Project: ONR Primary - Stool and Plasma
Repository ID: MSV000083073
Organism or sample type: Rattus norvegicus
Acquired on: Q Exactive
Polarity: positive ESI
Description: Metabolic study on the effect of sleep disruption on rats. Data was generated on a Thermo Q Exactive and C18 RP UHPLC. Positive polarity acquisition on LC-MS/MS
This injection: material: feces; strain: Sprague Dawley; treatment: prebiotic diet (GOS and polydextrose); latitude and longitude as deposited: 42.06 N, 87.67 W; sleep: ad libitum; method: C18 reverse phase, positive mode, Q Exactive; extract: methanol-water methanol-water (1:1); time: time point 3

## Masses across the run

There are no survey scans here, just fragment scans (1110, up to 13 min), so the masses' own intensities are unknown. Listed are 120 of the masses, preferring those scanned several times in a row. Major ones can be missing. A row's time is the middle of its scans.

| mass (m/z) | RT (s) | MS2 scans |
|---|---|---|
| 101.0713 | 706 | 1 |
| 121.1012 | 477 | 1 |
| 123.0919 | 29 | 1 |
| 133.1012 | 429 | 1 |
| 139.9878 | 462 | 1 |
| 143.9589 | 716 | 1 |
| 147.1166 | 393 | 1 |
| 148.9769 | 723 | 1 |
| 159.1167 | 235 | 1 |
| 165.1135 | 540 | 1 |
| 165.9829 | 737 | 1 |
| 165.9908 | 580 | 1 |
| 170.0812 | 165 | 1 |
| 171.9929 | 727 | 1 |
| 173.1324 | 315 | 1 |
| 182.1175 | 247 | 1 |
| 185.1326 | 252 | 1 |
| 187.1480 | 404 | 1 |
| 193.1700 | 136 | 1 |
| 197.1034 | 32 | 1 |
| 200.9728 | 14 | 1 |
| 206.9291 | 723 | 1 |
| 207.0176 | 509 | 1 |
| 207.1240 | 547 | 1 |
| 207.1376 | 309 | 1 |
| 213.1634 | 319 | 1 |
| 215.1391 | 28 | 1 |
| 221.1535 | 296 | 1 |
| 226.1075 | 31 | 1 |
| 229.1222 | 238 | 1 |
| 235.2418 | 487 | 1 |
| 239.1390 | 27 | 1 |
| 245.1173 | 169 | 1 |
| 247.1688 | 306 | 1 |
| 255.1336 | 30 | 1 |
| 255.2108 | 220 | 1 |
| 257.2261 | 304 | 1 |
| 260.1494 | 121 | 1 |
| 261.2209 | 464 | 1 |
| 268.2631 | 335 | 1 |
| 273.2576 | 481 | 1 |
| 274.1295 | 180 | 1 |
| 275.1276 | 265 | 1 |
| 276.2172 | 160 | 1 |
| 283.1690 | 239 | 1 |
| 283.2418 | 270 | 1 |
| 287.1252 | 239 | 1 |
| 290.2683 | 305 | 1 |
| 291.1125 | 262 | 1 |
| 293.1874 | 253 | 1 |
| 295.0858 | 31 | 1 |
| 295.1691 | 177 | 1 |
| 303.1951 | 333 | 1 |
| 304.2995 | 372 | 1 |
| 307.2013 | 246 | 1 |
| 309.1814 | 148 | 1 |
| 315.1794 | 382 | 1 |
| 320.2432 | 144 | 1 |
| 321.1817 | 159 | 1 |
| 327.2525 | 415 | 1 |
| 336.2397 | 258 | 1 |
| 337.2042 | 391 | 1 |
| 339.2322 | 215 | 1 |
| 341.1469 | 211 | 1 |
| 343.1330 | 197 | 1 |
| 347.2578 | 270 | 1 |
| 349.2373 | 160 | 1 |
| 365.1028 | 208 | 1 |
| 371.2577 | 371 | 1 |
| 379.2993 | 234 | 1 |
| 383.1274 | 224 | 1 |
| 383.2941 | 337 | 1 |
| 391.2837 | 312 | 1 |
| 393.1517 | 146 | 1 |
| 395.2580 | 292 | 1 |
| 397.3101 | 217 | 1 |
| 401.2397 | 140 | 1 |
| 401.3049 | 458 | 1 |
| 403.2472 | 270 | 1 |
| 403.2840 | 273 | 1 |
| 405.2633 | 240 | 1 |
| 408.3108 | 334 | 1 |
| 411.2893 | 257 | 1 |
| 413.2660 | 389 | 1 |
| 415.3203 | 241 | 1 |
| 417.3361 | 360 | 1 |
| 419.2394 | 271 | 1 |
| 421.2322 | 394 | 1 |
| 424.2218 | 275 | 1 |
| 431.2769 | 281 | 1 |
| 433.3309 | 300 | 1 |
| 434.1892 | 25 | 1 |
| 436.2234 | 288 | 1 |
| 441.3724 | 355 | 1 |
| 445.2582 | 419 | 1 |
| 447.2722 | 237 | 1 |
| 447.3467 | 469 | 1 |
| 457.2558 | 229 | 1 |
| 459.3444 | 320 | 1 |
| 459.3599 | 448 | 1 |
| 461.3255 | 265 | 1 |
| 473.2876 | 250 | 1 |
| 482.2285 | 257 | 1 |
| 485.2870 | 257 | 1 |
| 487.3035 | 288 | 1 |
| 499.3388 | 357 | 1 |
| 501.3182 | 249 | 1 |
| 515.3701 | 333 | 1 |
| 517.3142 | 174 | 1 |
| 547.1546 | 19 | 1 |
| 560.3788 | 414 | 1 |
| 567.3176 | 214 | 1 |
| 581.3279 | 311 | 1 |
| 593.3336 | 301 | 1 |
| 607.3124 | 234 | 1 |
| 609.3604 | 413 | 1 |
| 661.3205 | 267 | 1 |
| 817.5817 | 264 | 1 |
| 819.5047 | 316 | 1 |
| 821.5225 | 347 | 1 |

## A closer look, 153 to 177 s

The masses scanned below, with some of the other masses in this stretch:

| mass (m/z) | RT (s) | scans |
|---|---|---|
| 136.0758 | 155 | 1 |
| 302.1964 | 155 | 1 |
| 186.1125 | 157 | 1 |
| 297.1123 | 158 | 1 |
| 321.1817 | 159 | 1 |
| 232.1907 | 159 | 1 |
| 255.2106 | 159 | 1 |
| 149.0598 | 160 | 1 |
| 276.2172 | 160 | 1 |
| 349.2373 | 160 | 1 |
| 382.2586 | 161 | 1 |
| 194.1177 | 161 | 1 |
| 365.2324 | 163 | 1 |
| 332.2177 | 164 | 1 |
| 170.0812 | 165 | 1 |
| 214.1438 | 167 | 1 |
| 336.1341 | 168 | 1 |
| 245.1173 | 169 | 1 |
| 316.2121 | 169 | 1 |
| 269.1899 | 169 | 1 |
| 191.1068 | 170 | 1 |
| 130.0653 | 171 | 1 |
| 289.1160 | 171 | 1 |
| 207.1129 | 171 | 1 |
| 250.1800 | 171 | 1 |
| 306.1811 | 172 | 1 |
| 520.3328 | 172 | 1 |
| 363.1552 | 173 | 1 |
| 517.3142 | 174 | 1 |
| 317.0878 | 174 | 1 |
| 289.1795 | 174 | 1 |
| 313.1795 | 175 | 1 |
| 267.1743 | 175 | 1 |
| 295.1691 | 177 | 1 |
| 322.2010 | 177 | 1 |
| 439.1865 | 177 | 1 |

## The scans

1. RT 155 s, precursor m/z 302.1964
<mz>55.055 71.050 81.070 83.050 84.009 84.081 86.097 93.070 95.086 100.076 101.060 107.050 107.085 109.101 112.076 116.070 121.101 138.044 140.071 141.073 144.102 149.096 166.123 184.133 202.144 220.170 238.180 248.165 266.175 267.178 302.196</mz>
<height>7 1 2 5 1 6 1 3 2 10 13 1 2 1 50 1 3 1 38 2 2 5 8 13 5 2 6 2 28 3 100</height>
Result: Ion C15H28NO5+, likely [M+H]+ of C15H27NO5; structure open. Estimated probability 0.92.
Peak formulas, by exact mass:
302.196: C15H28NO5+ precursor
266.175: C15H24NO3+ loss of 2 H2O
238.180: C14H24NO2+ loss of CH2O2 + H2O
220.170: C14H22NO+
202.144: C10H20NO3+
184.133: C10H18NO2+
166.123: C10H16NO+
149.096: C10H13O+
144.102: C7H14NO2+
140.071: C7H10NO2+
112.076: C6H10NO+
107.085: C8H11+
101.060: C5H9O2+
100.076: C5H10NO+
93.070: C7H9+
84.081: C5H10N+
83.050: C5H7O+
81.070: C6H9+
55.055: C4H7+

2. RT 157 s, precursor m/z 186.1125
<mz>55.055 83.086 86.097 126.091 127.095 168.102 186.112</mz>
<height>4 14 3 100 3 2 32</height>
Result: The ion is C9H16NO3+. Estimated probability 0.99.
Peak formulas, by exact mass:
186.112: C9H16NO3+ precursor
126.091: C7H12NO+ loss of C2H4O2
83.086: C6H11+
55.055: C4H7+

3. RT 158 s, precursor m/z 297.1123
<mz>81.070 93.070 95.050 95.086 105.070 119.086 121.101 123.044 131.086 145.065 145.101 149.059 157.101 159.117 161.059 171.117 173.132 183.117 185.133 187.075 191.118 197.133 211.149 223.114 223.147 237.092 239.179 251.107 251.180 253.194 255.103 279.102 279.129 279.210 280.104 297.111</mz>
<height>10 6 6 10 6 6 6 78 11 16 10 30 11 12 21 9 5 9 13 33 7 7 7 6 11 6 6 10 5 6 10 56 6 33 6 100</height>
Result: The ion is C18H17O4+. Estimated probability 0.99.
Peak formulas, by exact mass:
297.111: C18H17O4+ precursor
279.102: C18H15O3+ loss of H2O
255.103: C16H15O3+ loss of C2H2O
251.107: C17H15O2+ loss of CH2O2
237.092: C16H13O2+ loss of C2H4O2
197.133: C15H17+ loss of C3O4
187.075: C12H11O2+
183.117: C14H15+
161.059: C10H9O2+
157.101: C12H13+
149.059: C9H9O2+
145.101: C11H13+
145.065: C10H9O+
131.086: C10H11+
123.044: C7H7O2+
119.086: C9H11+
105.070: C8H9+
95.086: C7H11+
95.050: C6H7O+
93.070: C7H9+
81.070: C6H9+

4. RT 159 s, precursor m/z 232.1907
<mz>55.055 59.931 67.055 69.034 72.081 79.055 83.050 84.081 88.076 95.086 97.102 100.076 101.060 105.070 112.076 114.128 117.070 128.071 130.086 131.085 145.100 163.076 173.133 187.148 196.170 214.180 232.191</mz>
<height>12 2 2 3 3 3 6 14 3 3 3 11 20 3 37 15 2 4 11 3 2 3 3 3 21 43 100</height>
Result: Ion C12H26NO3+, likely [M+H]+ of C12H25NO3; structure open. Estimated probability 0.98.
Peak formulas, by exact mass:
232.191: C12H26NO3+ precursor
214.180: C12H24NO2+ loss of H2O
196.170: C12H22NO+ loss of 2 H2O
130.086: C6H12NO2+
117.070: C9H9+
114.128: C7H16N+
112.076: C6H10NO+
105.070: C8H9+
101.060: C5H9O2+
100.076: C5H10NO+
97.102: C7H13+
95.086: C7H11+
88.076: C4H10NO+
84.081: C5H10N+
83.050: C5H7O+
79.055: C6H7+
72.081: C4H10N+
69.034: C4H5O+
67.055: C5H7+
55.055: C4H7+

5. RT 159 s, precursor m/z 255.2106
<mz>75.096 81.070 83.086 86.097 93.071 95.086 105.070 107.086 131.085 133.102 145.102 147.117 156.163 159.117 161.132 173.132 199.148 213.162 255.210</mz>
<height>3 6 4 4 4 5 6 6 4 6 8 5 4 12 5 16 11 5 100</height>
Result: Formula only (level 4): ion C19H27+; adduct uncertain.
Peak formulas, by exact mass:
255.210: C19H27+ precursor
199.148: C15H19+ loss of C4H8
173.132: C13H17+ loss of C6H10
161.132: C12H17+ loss of C7H10
159.117: C12H15+ loss of C7H12
147.117: C11H15+
145.102: C11H13+
133.102: C10H13+
131.085: C10H11+
107.086: C8H11+
105.070: C8H9+
95.086: C7H11+
93.071: C7H9+
83.086: C6H11+
81.070: C6H9+

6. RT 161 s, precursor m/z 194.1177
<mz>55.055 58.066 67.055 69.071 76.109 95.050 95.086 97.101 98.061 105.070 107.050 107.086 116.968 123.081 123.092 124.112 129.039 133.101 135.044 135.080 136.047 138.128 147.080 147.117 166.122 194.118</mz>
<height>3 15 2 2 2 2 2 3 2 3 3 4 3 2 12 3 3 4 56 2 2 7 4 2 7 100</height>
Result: The ion is C11H16NO2+. Estimated probability 0.98.
Peak formulas, by exact mass:
194.118: C11H16NO2+ precursor
166.122: C10H16NO+ loss of CO
147.080: C10H11O+ loss of CH5NO
138.128: C9H16N+ loss of C2O2
135.080: C9H11O+ loss of C2H5NO
135.044: C8H7O2+ loss of C3H9N
133.101: C10H13+ loss of CH3NO2
124.112: C8H14N+ loss of C3H2O2
107.086: C8H11+ loss of C3H5NO2
107.050: C7H7O+ loss of C4H9NO
105.070: C8H9+ loss of C3H7NO2
97.101: C7H13+ loss of C4H3NO2
95.086: C7H11+ loss of C4H5NO2
95.050: C6H7O+ loss of C5H9NO
58.066: C3H8N+
55.055: C4H7+

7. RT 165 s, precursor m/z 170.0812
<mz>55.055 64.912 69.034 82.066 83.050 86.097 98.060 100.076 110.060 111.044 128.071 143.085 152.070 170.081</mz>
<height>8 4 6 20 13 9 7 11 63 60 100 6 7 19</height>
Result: The ion is C8H12NO3+. Estimated probability 1.00.
Peak formulas, by exact mass:
170.081: C8H12NO3+ precursor
152.070: C8H10NO2+ loss of H2O
128.071: C6H10NO2+ loss of C2H2O
111.044: C6H7O2+ loss of C2H5NO
110.060: C6H8NO+ loss of C2H4O2
100.076: C5H10NO+ loss of C3H2O2
98.060: C5H8NO+ loss of C3H4O2
86.097: C5H12N+ loss of C3O3
83.050: C5H7O+ loss of C3H5NO2
82.066: C5H8N+ loss of C3H4O3
69.034: C4H5O+
55.055: C4H7+

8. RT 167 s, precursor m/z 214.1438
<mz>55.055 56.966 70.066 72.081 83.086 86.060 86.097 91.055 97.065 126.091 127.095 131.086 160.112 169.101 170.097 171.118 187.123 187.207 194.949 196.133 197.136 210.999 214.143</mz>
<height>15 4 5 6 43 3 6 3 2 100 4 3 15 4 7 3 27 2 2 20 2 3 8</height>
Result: The ion is C11H20NO3+. Estimated probability 1.00.
Peak formulas, by exact mass:
214.143: C11H20NO3+ precursor
196.133: C11H18NO2+ loss of H2O
160.112: C11H14N+ loss of 3 H2O
126.091: C7H12NO+ loss of C4H8O2
86.097: C5H12N+
83.086: C6H11+
72.081: C4H10N+
70.066: C4H8N+
55.055: C4H7+

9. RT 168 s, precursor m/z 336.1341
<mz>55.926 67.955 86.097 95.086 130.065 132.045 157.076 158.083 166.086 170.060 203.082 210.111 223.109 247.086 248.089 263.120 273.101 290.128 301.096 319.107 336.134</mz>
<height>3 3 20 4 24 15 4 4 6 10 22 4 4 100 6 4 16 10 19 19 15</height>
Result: Ion C19H18N3O3+, likely [M+H]+ of C19H17N3O3; structure open. Estimated probability 0.85.
Peak formulas, by exact mass:
336.134: C19H18N3O3+ precursor
247.086: C16H11N2O+ loss of C3H7NO2
203.082: C11H11N2O2+
170.060: C11H8NO+
166.086: C9H12NO2+
132.045: C8H6NO+
130.065: C9H8N+

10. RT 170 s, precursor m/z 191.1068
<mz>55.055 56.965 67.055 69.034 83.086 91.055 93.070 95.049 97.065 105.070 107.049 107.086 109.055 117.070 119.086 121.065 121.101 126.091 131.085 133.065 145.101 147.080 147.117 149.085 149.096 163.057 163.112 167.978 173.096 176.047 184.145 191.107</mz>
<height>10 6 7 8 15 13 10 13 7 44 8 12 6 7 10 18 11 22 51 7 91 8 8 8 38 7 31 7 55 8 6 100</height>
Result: The ion is C12H15O2+. Estimated probability 1.00.
Peak formulas, by exact mass:
191.107: C12H15O2+ precursor
173.096: C12H13O+ loss of H2O
163.112: C11H15O+ loss of CO
149.096: C10H13O+ loss of C2H2O
147.117: C11H15+ loss of CO2
147.080: C10H11O+ loss of C2H4O
145.101: C11H13+ loss of CH2O2
133.065: C9H9O+ loss of C3H6O
131.085: C10H11+ loss of C2H4O2
121.065: C8H9O+ loss of C4H6O
119.086: C9H11+ loss of C3H4O2
117.070: C9H9+ loss of C3H6O2
107.086: C8H11+ loss of C4H4O2
107.049: C7H7O+ loss of C5H8O
105.070: C8H9+ loss of C4H6O2
97.065: C6H9O+ loss of C6H6O
95.049: C6H7O+ loss of C6H8O
93.070: C7H9+ loss of C5H6O2
91.055: C7H7+
83.086: C6H11+
69.034: C4H5O+
67.055: C5H7+
55.055: C4H7+

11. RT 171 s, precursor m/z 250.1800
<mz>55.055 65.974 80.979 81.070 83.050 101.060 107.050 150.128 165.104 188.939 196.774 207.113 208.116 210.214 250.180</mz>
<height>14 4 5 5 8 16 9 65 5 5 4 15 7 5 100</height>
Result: The ion is C15H24NO2+. Estimated probability 1.00.
Peak formulas, by exact mass:
250.180: C15H24NO2+ precursor
150.128: C10H16N+
107.050: C7H7O+
101.060: C5H9O2+
83.050: C5H7O+
81.070: C6H9+
55.055: C4H7+

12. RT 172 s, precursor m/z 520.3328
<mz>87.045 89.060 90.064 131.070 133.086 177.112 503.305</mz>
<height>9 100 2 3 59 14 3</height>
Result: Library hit: undecaethylene glycol; C22H46O12; [M+NH4]+; OCCOCCOCCOCCOCCOCCOCCOCCOCCOCCOCCO.
Peak formulas, by exact mass:
503.305: C22H47O12+ loss of NH3
177.112: C8H17O4+
133.086: C6H13O3+
131.070: C6H11O3+
89.060: C4H9O2+
87.045: C4H7O2+

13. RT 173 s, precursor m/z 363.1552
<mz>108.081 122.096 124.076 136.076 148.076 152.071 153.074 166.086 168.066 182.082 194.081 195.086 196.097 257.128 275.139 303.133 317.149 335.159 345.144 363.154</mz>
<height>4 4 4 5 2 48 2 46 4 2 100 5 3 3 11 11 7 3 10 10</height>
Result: Best ion formula, uncertain: C18H23N2O6+. Estimated probability 0.50.
Peak formulas, by exact mass:
363.154: C18H23N2O6+ precursor
345.144: C18H21N2O5+ loss of H2O
317.149: C17H21N2O4+ loss of CH2O2
275.139: C15H19N2O3+ loss of C3H4O3
194.081: C10H12NO3+
166.086: C9H12NO2+
152.071: C8H10NO2+
136.076: C8H10NO+
124.076: C7H10NO+

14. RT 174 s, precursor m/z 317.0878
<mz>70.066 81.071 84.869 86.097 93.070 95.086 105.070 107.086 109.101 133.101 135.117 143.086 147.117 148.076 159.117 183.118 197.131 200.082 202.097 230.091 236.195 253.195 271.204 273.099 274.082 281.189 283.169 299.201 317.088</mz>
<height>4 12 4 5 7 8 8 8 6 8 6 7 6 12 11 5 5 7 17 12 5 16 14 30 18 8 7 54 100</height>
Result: Best ion formula, uncertain: C14H13N4O5+. The call may need more than this one scan.

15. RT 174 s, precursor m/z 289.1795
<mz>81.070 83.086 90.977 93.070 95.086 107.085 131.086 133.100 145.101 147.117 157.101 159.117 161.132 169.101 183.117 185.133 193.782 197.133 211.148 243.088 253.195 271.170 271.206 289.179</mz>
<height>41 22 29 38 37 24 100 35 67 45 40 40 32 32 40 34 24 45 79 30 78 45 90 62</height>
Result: The ion is C18H25O3+. Estimated probability 0.99.
Possible structures for C18H24O3 [M+H]+ (probability):
CC12CCC3C(CCC45CC(=O)CCC34O5)C1CCC2=O, p=0.07
CC12CCC3C(CCC45CC(=O)CCC34O5)C1CC1OC12, p=0.04
not listed, p=0.89
Peak formulas, by exact mass:
289.179: C18H25O3+ precursor
271.170: C18H23O2+ loss of H2O
211.148: C16H19+ loss of C2H6O3
197.133: C15H17+ loss of C3H8O3
185.133: C14H17+
183.117: C14H15+
169.101: C13H13+
161.132: C12H17+
159.117: C12H15+
157.101: C12H13+
147.117: C11H15+
145.101: C11H13+
133.100: C10H13+
131.086: C10H11+
107.085: C8H11+
95.086: C7H11+
93.070: C7H9+
83.086: C6H11+
81.070: C6H9+

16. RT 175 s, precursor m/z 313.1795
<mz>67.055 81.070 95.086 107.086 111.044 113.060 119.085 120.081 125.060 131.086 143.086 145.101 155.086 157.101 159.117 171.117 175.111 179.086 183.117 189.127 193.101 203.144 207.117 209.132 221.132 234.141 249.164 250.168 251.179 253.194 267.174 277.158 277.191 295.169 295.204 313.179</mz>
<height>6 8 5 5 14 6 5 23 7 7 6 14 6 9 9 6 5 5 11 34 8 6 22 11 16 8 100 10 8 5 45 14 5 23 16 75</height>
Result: Precursor ion composition C20H25O3+; no structure assigned.
Peak formulas, by exact mass:
313.179: C20H25O3+ precursor
295.169: C20H23O2+ loss of H2O
267.174: C19H23O+ loss of CH2O2
251.179: C19H23+ loss of CH2O3
249.164: C19H21+ loss of CH2O2 + H2O
221.132: C17H17+ loss of C3H8O3
209.132: C16H17+
207.117: C16H15+
203.144: C14H19O+
193.101: C15H13+
189.127: C13H17O+
183.117: C14H15+
179.086: C14H11+
175.111: C12H15O+
171.117: C13H15+
159.117: C12H15+
157.101: C12H13+
155.086: C12H11+
145.101: C11H13+
143.086: C11H11+
131.086: C10H11+
125.060: C7H9O2+
119.085: C9H11+
113.060: C6H9O2+
111.044: C6H7O2+
107.086: C8H11+
95.086: C7H11+
81.070: C6H9+
67.055: C5H7+

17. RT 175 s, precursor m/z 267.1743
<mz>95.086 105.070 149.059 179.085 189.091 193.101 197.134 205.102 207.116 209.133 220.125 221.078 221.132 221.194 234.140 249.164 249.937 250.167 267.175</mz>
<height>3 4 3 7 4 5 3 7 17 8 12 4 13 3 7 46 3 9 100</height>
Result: The ion is C19H23O+. Estimated probability 0.99.
Peak formulas, by exact mass:
267.175: C19H23O+ precursor
249.164: C19H21+ loss of H2O
234.140: C18H18+•
221.132: C17H17+ loss of C2H6O
220.125: C17H16+•
209.133: C16H17+ loss of C3H6O
207.116: C16H15+ loss of C3H8O
205.102: C16H13+
193.101: C15H13+ loss of C4H10O
179.085: C14H11+ loss of C5H12O
105.070: C8H9+
95.086: C7H11+

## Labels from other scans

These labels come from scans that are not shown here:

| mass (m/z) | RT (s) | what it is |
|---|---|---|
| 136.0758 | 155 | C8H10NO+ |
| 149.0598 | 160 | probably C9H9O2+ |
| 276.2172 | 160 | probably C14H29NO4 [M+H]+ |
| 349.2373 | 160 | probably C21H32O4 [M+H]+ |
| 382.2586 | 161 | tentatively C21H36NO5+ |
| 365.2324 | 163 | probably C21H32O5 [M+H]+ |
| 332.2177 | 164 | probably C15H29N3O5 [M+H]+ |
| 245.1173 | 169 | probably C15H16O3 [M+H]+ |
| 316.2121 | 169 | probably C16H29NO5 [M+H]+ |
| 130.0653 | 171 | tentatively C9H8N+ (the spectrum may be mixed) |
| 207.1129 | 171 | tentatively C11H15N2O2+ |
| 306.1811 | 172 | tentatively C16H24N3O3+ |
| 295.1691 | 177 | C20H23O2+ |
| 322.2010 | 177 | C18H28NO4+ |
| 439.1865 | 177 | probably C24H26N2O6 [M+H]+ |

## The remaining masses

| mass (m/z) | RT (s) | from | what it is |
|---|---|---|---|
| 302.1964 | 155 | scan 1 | probably C15H27NO5 [M+H]+ |
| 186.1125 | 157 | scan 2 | C9H16NO3+ |
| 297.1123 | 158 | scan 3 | C18H17O4+ |
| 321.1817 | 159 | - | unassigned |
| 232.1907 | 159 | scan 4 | probably C12H25NO3 [M+H]+ |
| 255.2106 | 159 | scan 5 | C19H27+ |
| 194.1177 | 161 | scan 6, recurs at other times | C11H16NO2+ (perhaps background, or a peak's tail) |
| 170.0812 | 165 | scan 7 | C8H12NO3+ |
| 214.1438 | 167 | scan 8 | C11H20NO3+ |
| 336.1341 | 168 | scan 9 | probably C19H17N3O3 [M+H]+ |
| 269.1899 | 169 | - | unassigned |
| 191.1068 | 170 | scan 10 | C12H15O2+ |
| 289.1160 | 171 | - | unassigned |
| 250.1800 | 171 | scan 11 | C15H24NO2+ |
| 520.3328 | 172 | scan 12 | putatively undecaethylene glycol, C22H46O12 [M+NH4]+, usually a lab contaminant |
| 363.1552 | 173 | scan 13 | tentatively C18H23N2O6+ |
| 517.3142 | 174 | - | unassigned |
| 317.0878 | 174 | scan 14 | tentatively C14H13N4O5+ |
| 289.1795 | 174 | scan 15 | C18H25O3+ |
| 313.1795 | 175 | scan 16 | C20H25O3+ |
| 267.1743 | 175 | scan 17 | C19H23O+ |